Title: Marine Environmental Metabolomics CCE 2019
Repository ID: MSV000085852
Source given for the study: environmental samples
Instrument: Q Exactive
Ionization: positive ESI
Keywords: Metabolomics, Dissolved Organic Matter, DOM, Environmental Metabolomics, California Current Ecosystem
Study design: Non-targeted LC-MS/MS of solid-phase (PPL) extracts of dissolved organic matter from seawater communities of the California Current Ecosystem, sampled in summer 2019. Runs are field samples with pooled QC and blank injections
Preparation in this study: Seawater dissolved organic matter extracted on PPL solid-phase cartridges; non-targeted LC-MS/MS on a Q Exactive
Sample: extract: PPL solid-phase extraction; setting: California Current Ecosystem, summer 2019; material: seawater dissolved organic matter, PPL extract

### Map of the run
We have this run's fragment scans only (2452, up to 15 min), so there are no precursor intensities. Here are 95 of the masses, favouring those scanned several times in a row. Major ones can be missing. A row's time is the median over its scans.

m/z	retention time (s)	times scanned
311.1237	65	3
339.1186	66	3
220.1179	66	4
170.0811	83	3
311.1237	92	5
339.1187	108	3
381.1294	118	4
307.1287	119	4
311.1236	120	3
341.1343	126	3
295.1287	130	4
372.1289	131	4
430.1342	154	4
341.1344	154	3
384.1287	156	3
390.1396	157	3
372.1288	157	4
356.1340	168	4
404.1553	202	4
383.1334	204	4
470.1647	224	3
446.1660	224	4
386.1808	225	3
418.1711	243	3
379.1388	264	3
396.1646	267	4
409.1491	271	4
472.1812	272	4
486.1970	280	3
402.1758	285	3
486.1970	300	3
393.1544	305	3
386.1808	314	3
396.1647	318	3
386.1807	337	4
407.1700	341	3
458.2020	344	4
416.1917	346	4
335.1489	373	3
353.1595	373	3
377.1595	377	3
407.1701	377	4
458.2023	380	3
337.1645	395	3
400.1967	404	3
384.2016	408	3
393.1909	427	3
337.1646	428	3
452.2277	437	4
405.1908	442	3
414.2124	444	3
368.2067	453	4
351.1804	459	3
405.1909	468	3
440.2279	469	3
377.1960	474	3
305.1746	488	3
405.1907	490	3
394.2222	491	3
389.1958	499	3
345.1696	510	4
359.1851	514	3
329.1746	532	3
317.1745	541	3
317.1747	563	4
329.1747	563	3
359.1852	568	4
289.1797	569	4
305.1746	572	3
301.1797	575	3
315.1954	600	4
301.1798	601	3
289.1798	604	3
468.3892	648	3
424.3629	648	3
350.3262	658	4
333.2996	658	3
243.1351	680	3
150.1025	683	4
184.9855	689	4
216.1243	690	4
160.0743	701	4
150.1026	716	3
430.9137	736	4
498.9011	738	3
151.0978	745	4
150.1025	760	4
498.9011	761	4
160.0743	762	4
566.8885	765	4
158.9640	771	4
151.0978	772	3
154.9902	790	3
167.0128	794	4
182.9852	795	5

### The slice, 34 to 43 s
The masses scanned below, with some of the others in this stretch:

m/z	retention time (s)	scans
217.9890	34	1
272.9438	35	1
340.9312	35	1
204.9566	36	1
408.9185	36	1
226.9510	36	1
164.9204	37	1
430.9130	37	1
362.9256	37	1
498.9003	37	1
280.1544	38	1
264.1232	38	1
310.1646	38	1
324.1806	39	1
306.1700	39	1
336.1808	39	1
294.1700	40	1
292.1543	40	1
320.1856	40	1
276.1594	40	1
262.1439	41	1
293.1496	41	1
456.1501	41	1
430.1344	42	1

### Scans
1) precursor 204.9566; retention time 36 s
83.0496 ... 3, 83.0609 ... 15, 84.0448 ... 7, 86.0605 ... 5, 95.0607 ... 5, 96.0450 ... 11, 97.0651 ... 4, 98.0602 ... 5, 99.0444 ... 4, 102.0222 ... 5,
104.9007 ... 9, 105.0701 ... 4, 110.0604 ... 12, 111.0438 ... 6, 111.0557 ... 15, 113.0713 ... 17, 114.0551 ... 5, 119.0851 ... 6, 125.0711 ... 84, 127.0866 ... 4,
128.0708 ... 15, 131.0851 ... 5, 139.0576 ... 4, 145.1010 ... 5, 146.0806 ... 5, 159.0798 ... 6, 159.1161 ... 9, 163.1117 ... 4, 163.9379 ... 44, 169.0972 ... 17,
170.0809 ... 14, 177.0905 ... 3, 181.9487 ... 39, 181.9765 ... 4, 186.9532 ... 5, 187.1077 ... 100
No formula scored well. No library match.

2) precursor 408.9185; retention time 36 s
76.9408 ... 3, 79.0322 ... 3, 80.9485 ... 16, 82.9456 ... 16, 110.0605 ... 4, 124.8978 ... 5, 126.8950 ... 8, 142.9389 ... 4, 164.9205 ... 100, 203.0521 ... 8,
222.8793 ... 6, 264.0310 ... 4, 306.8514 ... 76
Likely inorganic or metal-containing ion.

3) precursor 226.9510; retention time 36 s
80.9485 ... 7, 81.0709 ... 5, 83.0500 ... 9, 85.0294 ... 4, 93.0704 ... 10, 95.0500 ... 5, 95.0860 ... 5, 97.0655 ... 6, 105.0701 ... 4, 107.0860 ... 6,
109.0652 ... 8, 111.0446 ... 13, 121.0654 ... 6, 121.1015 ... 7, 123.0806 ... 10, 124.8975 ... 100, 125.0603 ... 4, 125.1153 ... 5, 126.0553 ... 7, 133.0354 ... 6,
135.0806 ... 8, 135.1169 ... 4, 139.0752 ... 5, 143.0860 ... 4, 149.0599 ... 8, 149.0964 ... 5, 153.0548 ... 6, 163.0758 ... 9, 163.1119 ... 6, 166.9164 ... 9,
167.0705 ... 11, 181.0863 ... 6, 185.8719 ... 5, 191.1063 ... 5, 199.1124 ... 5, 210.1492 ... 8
Likely salt cluster ion. This scan alone may not settle the call.

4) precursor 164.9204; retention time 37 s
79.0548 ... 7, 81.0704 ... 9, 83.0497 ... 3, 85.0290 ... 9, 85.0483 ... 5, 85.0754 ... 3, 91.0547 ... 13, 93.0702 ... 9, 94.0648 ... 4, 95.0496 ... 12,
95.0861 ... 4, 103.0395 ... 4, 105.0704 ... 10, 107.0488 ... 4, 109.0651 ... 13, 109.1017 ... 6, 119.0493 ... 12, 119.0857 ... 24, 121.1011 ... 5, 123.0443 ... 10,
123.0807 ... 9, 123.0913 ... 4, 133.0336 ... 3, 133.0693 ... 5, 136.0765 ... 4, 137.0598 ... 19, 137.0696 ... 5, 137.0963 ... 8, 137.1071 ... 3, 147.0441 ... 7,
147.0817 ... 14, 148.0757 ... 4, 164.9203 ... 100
No formula scored well. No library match.

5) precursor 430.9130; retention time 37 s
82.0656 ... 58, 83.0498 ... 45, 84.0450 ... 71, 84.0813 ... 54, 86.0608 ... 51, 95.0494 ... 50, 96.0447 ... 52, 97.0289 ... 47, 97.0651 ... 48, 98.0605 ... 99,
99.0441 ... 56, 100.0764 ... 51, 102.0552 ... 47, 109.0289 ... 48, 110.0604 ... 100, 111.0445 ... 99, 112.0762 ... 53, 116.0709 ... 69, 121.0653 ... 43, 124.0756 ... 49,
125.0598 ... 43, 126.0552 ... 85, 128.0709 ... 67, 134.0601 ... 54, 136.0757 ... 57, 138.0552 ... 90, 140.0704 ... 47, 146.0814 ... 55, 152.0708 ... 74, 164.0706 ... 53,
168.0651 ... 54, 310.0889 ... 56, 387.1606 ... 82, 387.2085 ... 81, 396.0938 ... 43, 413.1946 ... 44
Likely salt cluster ion. This scan alone may not settle the call.

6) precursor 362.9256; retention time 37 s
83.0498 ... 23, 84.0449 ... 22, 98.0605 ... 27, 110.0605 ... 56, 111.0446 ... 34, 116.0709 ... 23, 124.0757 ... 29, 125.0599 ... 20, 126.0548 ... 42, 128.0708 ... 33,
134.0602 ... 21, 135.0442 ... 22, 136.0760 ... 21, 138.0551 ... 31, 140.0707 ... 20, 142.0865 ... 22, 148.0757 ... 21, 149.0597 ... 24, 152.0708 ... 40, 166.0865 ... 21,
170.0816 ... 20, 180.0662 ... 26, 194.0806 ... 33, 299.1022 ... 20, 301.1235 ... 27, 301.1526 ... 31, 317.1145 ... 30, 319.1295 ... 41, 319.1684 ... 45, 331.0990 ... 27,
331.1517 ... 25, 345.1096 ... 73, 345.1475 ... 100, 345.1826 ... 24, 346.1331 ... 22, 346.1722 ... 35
Likely salt cluster ion. This scan alone may not settle the call.

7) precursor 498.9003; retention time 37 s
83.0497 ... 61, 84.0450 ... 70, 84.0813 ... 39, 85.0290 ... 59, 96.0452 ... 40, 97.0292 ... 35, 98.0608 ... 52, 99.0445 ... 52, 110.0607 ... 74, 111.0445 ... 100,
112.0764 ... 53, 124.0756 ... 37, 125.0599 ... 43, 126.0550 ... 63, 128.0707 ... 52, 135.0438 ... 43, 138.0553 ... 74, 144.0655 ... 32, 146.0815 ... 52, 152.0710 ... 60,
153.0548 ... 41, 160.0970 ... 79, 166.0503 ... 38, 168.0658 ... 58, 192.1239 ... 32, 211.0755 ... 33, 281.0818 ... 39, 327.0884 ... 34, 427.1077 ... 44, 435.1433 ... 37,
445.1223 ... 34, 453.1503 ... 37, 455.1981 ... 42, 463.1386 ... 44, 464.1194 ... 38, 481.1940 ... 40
Likely salt cluster ion. This scan alone may not settle the call.

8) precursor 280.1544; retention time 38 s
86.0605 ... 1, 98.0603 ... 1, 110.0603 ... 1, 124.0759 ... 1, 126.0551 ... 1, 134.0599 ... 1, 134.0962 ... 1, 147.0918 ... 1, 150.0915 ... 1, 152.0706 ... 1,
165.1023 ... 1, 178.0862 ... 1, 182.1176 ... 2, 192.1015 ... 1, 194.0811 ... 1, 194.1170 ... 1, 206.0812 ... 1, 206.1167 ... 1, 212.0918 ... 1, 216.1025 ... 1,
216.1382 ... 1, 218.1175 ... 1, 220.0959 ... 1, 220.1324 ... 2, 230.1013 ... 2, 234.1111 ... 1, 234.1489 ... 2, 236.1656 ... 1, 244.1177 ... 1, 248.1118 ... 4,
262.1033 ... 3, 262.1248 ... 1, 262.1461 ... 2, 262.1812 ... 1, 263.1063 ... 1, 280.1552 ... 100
Ion formula probably C15H22NO4+. This scan alone may not settle the call.

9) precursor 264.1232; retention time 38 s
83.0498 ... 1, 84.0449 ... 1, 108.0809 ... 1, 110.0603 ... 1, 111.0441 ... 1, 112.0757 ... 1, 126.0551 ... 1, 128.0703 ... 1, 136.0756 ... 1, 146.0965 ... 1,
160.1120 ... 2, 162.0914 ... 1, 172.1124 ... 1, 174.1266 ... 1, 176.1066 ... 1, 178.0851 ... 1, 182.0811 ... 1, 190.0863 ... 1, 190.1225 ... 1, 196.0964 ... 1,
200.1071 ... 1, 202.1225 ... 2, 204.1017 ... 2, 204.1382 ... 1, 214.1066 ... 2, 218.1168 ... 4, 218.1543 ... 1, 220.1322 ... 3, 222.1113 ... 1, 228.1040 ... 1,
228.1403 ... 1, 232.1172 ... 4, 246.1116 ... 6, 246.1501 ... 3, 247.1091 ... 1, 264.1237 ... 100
The ion is C14H18NO4+. This scan alone may not settle the call.

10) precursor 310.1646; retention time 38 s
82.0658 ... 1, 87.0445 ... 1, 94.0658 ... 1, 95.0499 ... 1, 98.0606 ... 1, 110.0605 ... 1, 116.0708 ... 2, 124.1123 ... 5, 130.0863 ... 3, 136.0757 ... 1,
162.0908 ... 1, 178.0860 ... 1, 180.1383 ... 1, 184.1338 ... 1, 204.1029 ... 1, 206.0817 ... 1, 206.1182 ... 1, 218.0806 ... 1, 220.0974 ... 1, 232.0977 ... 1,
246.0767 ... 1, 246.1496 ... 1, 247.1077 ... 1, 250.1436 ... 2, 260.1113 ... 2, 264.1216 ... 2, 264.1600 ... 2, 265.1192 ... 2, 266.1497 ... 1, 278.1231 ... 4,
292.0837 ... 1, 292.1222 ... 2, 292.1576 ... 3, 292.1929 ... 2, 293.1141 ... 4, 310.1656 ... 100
Ion formula probably C16H24NO5+.
Annotated peaks: 310.1656 C16H24NO5+ precursor | 264.1600 C15H22NO3+ loss of CH2O2 | 250.1436 C14H20NO3+ loss of C2H4O2 | 246.1496 C15H20NO2+ loss of CH2O2 + H2O | 232.0977 C13H14NO3+ | 220.0974 C12H14NO3+ loss of C4H10O2 | 206.1182 C12H16NO2+ | 206.0817 C11H12NO3+ | 204.1029 C12H14NO2+ | 184.1338 C10H18NO2+ | 180.1383 C11H18NO+ | 178.0860 C10H12NO2+ | 162.0908 C10H12NO+ | 136.0757 C8H10NO+ | 130.0863 C6H12NO2+ | 124.1123 C8H14N+ | 116.0708 C5H10NO2+ | 110.0605 C6H8NO+ | 98.0606 C5H8NO+ | 95.0499 C6H7O+ | 94.0658 C6H8N+ | 87.0445 C4H7O2+ | 82.0658 C5H8N+

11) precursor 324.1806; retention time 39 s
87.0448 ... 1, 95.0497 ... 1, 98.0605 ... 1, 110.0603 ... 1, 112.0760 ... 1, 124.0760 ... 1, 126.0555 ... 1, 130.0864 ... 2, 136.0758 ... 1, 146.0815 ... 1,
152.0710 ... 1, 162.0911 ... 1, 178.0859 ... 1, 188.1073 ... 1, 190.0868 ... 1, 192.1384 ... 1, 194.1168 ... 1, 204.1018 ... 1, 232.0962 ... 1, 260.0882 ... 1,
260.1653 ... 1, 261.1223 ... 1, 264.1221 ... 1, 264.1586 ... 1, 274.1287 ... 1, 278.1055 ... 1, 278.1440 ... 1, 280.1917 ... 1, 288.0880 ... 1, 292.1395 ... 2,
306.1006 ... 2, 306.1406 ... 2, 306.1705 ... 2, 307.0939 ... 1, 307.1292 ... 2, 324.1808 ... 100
The ion is C17H26NO5+. This ion alone may not settle the call.

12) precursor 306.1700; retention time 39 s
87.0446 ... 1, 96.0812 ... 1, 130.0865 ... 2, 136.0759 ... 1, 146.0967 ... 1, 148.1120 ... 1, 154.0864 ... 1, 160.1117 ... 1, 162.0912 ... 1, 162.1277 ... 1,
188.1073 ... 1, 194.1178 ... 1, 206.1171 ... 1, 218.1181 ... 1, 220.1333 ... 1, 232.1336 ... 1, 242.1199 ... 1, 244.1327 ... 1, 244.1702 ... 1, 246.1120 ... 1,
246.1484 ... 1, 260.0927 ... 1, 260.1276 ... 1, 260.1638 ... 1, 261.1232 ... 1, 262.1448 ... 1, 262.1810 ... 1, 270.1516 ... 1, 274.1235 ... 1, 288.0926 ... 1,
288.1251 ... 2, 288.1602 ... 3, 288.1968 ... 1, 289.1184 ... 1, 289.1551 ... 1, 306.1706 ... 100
The ion is C17H24NO4+.
Annotated peaks: 306.1706 C17H24NO4+ precursor | 288.1602 C17H22NO3+ loss of H2O | 262.1810 C16H24NO2+ loss of CO2 | 262.1448 C15H20NO3+ loss of C2H4O | 244.1702 C16H22NO+ loss of CH2O3 | 232.1336 C14H18NO2+ loss of C3H6O2 | 220.1333 C13H18NO2+ loss of C4H6O2 | 218.1181 C13H16NO2+ loss of C4H8O2 | 206.1171 C12H16NO2+ | 194.1178 C11H16NO2+ | 188.1073 C12H14NO+ | 162.1277 C11H16N+ | 162.0912 C10H12NO+ | 160.1117 C11H14N+ | 154.0864 C8H12NO2+ | 148.1120 C10H14N+ | 146.0967 C10H12N+ | 136.0759 C8H10NO+ | 130.0865 C6H12NO2+ | 96.0812 C6H10N+ | 87.0446 C4H7O2+

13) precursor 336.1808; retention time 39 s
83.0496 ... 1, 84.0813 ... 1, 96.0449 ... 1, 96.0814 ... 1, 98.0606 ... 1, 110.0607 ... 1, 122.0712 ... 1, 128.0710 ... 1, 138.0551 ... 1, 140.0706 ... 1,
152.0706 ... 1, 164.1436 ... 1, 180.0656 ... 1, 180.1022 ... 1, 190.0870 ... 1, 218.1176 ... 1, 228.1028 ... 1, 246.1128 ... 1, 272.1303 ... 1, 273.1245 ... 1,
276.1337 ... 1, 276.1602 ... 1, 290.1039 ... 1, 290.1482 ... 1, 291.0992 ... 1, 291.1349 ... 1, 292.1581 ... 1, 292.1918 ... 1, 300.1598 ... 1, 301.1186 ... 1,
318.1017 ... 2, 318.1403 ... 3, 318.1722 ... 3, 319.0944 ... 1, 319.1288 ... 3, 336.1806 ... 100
Ion formula probably C18H26NO5+. This scan alone may not settle the call.

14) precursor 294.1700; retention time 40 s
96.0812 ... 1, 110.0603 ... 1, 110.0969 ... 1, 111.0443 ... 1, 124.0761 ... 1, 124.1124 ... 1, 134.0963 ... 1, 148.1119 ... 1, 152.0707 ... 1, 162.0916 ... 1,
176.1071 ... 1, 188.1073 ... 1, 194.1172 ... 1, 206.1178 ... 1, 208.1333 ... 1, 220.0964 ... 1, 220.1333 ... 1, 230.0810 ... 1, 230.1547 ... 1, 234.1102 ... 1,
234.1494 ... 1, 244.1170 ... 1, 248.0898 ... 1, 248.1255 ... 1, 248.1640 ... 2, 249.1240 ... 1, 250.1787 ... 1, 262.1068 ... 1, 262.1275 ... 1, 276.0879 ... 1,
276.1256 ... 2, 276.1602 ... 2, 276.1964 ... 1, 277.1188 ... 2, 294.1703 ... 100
The ion is C16H24NO4+.
Annotated peaks: 294.1703 C16H24NO4+ precursor | 276.1602 C16H22NO3+ loss of H2O | 234.1494 C14H20NO2+ loss of C2H4O2 | 230.1547 C15H20NO+ loss of CH2O2 + H2O | 220.1333 C13H18NO2+ loss of C3H6O2 | 220.0964 C12H14NO3+ loss of C4H10O | 208.1333 C12H18NO2+ loss of C4H6O2 | 206.1178 C12H16NO2+ loss of C4H8O2 | 194.1172 C11H16NO2+ | 188.1073 C12H14NO+ | 176.1071 C11H14NO+ | 162.0916 C10H12NO+ | 152.0707 C8H10NO2+ | 148.1119 C10H14N+ | 134.0963 C9H12N+ | 124.1124 C8H14N+ | 124.0761 C7H10NO+ | 111.0443 C6H7O2+ | 110.0969 C7H12N+ | 110.0603 C6H8NO+ | 96.0812 C6H10N+

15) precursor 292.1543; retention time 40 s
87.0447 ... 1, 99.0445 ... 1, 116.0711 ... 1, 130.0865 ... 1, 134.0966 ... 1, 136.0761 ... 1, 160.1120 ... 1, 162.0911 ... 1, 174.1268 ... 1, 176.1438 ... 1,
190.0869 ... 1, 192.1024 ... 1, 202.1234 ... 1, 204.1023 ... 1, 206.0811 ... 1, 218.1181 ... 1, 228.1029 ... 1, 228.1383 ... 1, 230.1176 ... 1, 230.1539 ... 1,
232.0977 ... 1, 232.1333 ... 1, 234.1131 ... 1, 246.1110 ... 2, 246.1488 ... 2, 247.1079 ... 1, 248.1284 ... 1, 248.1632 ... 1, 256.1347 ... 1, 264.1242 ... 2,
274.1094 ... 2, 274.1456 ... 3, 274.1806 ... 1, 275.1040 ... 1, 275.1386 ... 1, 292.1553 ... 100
The ion is C16H22NO4+.
Annotated peaks: 292.1553 C16H22NO4+ precursor | 264.1242 C14H18NO4+ loss of C2H4 | 256.1347 C16H18NO2+ loss of 2 H2O | 248.1284 C14H18NO3+ loss of C2H4O | 246.1488 C15H20NO2+ loss of CH2O2 | 234.1131 C13H16NO3+ loss of C3H6O | 232.1333 C14H18NO2+ loss of C2H4O2 | 232.0977 C13H14NO3+ loss of C3H8O | 230.1539 C15H20NO+ loss of CH2O3 | 230.1176 C14H16NO2+ loss of C2H6O2 | 228.1383 C15H18NO+ loss of CH2O2 + H2O | 228.1029 C14H14NO2+ | 218.1181 C13H16NO2+ loss of C3H6O2 | 206.0811 C11H12NO3+ loss of C5H10O | 204.1023 C12H14NO2+ loss of C4H8O2 | 202.1234 C13H16NO+ loss of C3H6O3 | 192.1024 C11H14NO2+ | 190.0869 C11H12NO2+ | 176.1438 C12H18N+ | 162.0911 C10H12NO+ | 160.1120 C11H14N+ | 136.0761 C8H10NO+ | 134.0966 C9H12N+ | 130.0865 C6H12NO2+ | 116.0711 C5H10NO2+ | 99.0445 C5H7O2+ | 87.0447 C4H7O2+

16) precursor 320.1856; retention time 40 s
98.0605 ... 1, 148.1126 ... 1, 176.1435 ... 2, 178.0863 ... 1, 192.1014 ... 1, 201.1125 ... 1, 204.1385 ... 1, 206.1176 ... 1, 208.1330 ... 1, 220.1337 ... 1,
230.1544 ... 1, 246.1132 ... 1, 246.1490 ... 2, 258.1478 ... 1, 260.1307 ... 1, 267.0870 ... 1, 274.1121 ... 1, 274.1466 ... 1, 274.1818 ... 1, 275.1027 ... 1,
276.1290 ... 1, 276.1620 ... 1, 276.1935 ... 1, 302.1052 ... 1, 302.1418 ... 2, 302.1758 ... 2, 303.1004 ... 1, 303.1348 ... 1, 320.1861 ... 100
C18H26NO4+; most likely C18H25NO4 as [M+H]+. No structure assigned.
Chance of each structure for C18H25NO4 [M+H]+: CC1=CC2(CCCCN3C(C4CC(C)C(=O)O4)CCC32)OC1=O 21% | not listed 79%
Annotated peaks: 320.1861 C18H26NO4+ precursor | 302.1758 C18H24NO3+ loss of H2O | 274.1818 C17H24NO2+ loss of CH2O2 | 246.1490 C15H20NO2+ loss of C3H6O2 | 246.1132 C14H16NO3+ loss of C4H10O | 230.1544 C15H20NO+ loss of C3H6O3 | 220.1337 C13H18NO2+ | 208.1330 C12H18NO2+ | 206.1176 C12H16NO2+ | 204.1385 C13H18NO+ | 201.1125 C10H17O4+ | 178.0863 C10H12NO2+ | 176.1435 C12H18N+ | 148.1126 C10H14N+ | 98.0605 C5H8NO+

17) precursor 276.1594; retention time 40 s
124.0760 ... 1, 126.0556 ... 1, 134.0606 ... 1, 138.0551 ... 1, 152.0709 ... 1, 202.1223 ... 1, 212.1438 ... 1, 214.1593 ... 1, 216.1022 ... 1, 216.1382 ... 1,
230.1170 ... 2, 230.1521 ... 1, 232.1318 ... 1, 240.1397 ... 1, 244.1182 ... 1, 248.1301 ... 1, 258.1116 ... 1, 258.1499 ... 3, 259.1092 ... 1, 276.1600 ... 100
The ion is C16H22NO3+.
Chance of each structure for C16H21NO3 [M+H]+: Annotine, CC12CC34C5CCCN3CC=CC4(O)C1CC5OC2=O 11% | O=C1CC2=C(CCCN3CCC4=CCC(O)CC423)CO1 4% | Annotinine, CC1CC23C4CCCN2CC2OC2C13C1CC4OC1=O 3% | not listed 82%
Annotated peaks: 276.1600 C16H22NO3+ precursor | 258.1499 C16H20NO2+ loss of H2O | 240.1397 C16H18NO+ loss of 2 H2O | 216.1382 C14H18NO+ loss of C2H4O2 | 216.1022 C13H14NO2+ loss of C3H8O | 214.1593 C15H20N+ loss of CH2O3 | 212.1438 C15H18N+ loss of CH2O2 + H2O | 202.1223 C13H16NO+ loss of C3H6O2 | 152.0709 C8H10NO2+ | 138.0551 C7H8NO2+ | 134.0606 C8H8NO+ | 126.0556 C6H8NO2+ | 124.0760 C7H10NO+

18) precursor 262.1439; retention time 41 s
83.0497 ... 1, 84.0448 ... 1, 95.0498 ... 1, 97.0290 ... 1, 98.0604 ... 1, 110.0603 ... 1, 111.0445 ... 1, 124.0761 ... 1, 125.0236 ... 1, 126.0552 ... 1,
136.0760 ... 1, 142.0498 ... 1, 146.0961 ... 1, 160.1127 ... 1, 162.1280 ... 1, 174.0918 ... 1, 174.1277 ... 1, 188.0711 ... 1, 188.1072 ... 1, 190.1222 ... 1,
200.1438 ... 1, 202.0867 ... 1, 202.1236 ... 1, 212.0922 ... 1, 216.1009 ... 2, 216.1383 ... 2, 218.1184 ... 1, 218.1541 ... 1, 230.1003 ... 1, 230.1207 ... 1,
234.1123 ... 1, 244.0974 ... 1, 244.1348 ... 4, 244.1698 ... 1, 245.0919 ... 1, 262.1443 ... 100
The ion is C15H20NO3+.
Chance of each structure for C15H19NO3 [M+H]+: O=C1C=C2C(CCN3C(=O)CC4CCCCC243)CO1 18% | CC1=C2C3OC(=O)C(C)C3CCC2(C)C=CC1=NO 12% | CC1=C2CC34OC3(C)CC3NC34C(C)CC2OC1=O 8% | not listed 62%
Annotated peaks: 262.1443 C15H20NO3+ precursor | 234.1123 C13H16NO3+ loss of C2H4 | 218.1541 C14H20NO+ loss of CO2 | 218.1184 C13H16NO2+ loss of C2H4O | 216.1383 C14H18NO+ loss of CH2O2 | 202.1236 C13H16NO+ loss of C2H4O2 | 202.0867 C12H12NO2+ loss of C3H8O | 200.1438 C14H18N+ loss of CH2O3 | 190.1222 C12H16NO+ loss of C3H4O2 | 188.1072 C12H14NO+ loss of C3H6O2 | 188.0711 C11H10NO2+ loss of C4H10O | 174.1277 C12H16N+ loss of C3H4O3 | 174.0918 C11H12NO+ loss of C4H8O2 | 162.1280 C11H16N+ | 160.1127 C11H14N+ | 146.0961 C10H12N+ | 142.0498 C6H8NO3+ | 136.0760 C8H10NO+ | 126.0552 C6H8NO2+ | 125.0236 C6H5O3+ | 124.0761 C7H10NO+ | 111.0445 C6H7O2+ | 110.0603 C6H8NO+ | 98.0604 C5H8NO+ | 97.0290 C5H5O2+ | 95.0498 C6H7O+ | 84.0448 C4H6NO+ | 83.0497 C5H7O+

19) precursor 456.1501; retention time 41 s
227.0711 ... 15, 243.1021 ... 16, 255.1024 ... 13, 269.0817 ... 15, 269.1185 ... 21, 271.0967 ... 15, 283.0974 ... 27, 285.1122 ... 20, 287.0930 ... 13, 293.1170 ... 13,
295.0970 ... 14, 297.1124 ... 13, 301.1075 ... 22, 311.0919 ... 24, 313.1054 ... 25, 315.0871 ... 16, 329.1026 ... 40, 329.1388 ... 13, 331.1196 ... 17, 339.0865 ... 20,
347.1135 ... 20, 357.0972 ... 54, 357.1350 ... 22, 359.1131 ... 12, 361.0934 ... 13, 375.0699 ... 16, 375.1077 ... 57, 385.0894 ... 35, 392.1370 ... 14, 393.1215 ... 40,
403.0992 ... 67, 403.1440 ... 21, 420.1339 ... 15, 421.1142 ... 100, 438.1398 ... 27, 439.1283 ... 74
Ion formula probably C20H26NO11+.
Annotated peaks: 438.1398 C20H24NO10+ loss of H2O | 421.1142 C20H21O10+ loss of H2O + NH3 | 375.1077 C19H19O8+ | 361.0934 C18H17O8+ | 359.1131 C19H19O7+ | 357.0972 C19H17O7+ | 347.1135 C18H19O7+ | 339.0865 C19H15O6+ | 331.1196 C18H19O6+ | 329.1388 C19H21O5+ | 329.1026 C18H17O6+ | 315.0871 C17H15O6+ | 311.0919 C18H15O5+ | 301.1075 C17H17O5+ | 297.1124 C18H17O4+ | 295.0970 C18H15O4+ | 293.1170 C19H17O3+ | 287.0930 C16H15O5+ | 285.1122 C17H17O4+ | 283.0974 C17H15O4+ | 271.0967 C16H15O4+ | 269.1185 C17H17O3+ | 255.1024 C16H15O3+ | 243.1021 C15H15O3+ | 227.0711 C14H11O3+

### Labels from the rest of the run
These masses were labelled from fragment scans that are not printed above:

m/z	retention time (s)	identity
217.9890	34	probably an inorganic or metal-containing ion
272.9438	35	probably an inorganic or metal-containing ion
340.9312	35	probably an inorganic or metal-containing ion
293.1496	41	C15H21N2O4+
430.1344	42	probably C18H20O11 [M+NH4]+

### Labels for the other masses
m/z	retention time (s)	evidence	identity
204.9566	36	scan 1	no label
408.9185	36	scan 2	probably an inorganic or metal-containing ion
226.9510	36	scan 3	probably a salt cluster ion
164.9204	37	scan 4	no label
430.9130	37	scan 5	probably a salt cluster ion
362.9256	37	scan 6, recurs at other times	probably a salt cluster ion (perhaps background, or a peak's tail)
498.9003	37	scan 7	probably a salt cluster ion
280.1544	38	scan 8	tentatively C15H22NO4+
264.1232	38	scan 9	probably C14H18NO4+
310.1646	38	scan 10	tentatively C16H24NO5+
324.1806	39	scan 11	probably C17H26NO5+
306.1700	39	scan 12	C17H24NO4+
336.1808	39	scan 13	tentatively C18H26NO5+
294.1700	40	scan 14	C16H24NO4+
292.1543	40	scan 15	C16H22NO4+
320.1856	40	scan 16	probably C18H25NO4 [M+H]+
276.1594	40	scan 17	C16H22NO3+
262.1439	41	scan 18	C15H20NO3+
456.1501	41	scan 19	tentatively C20H26NO11+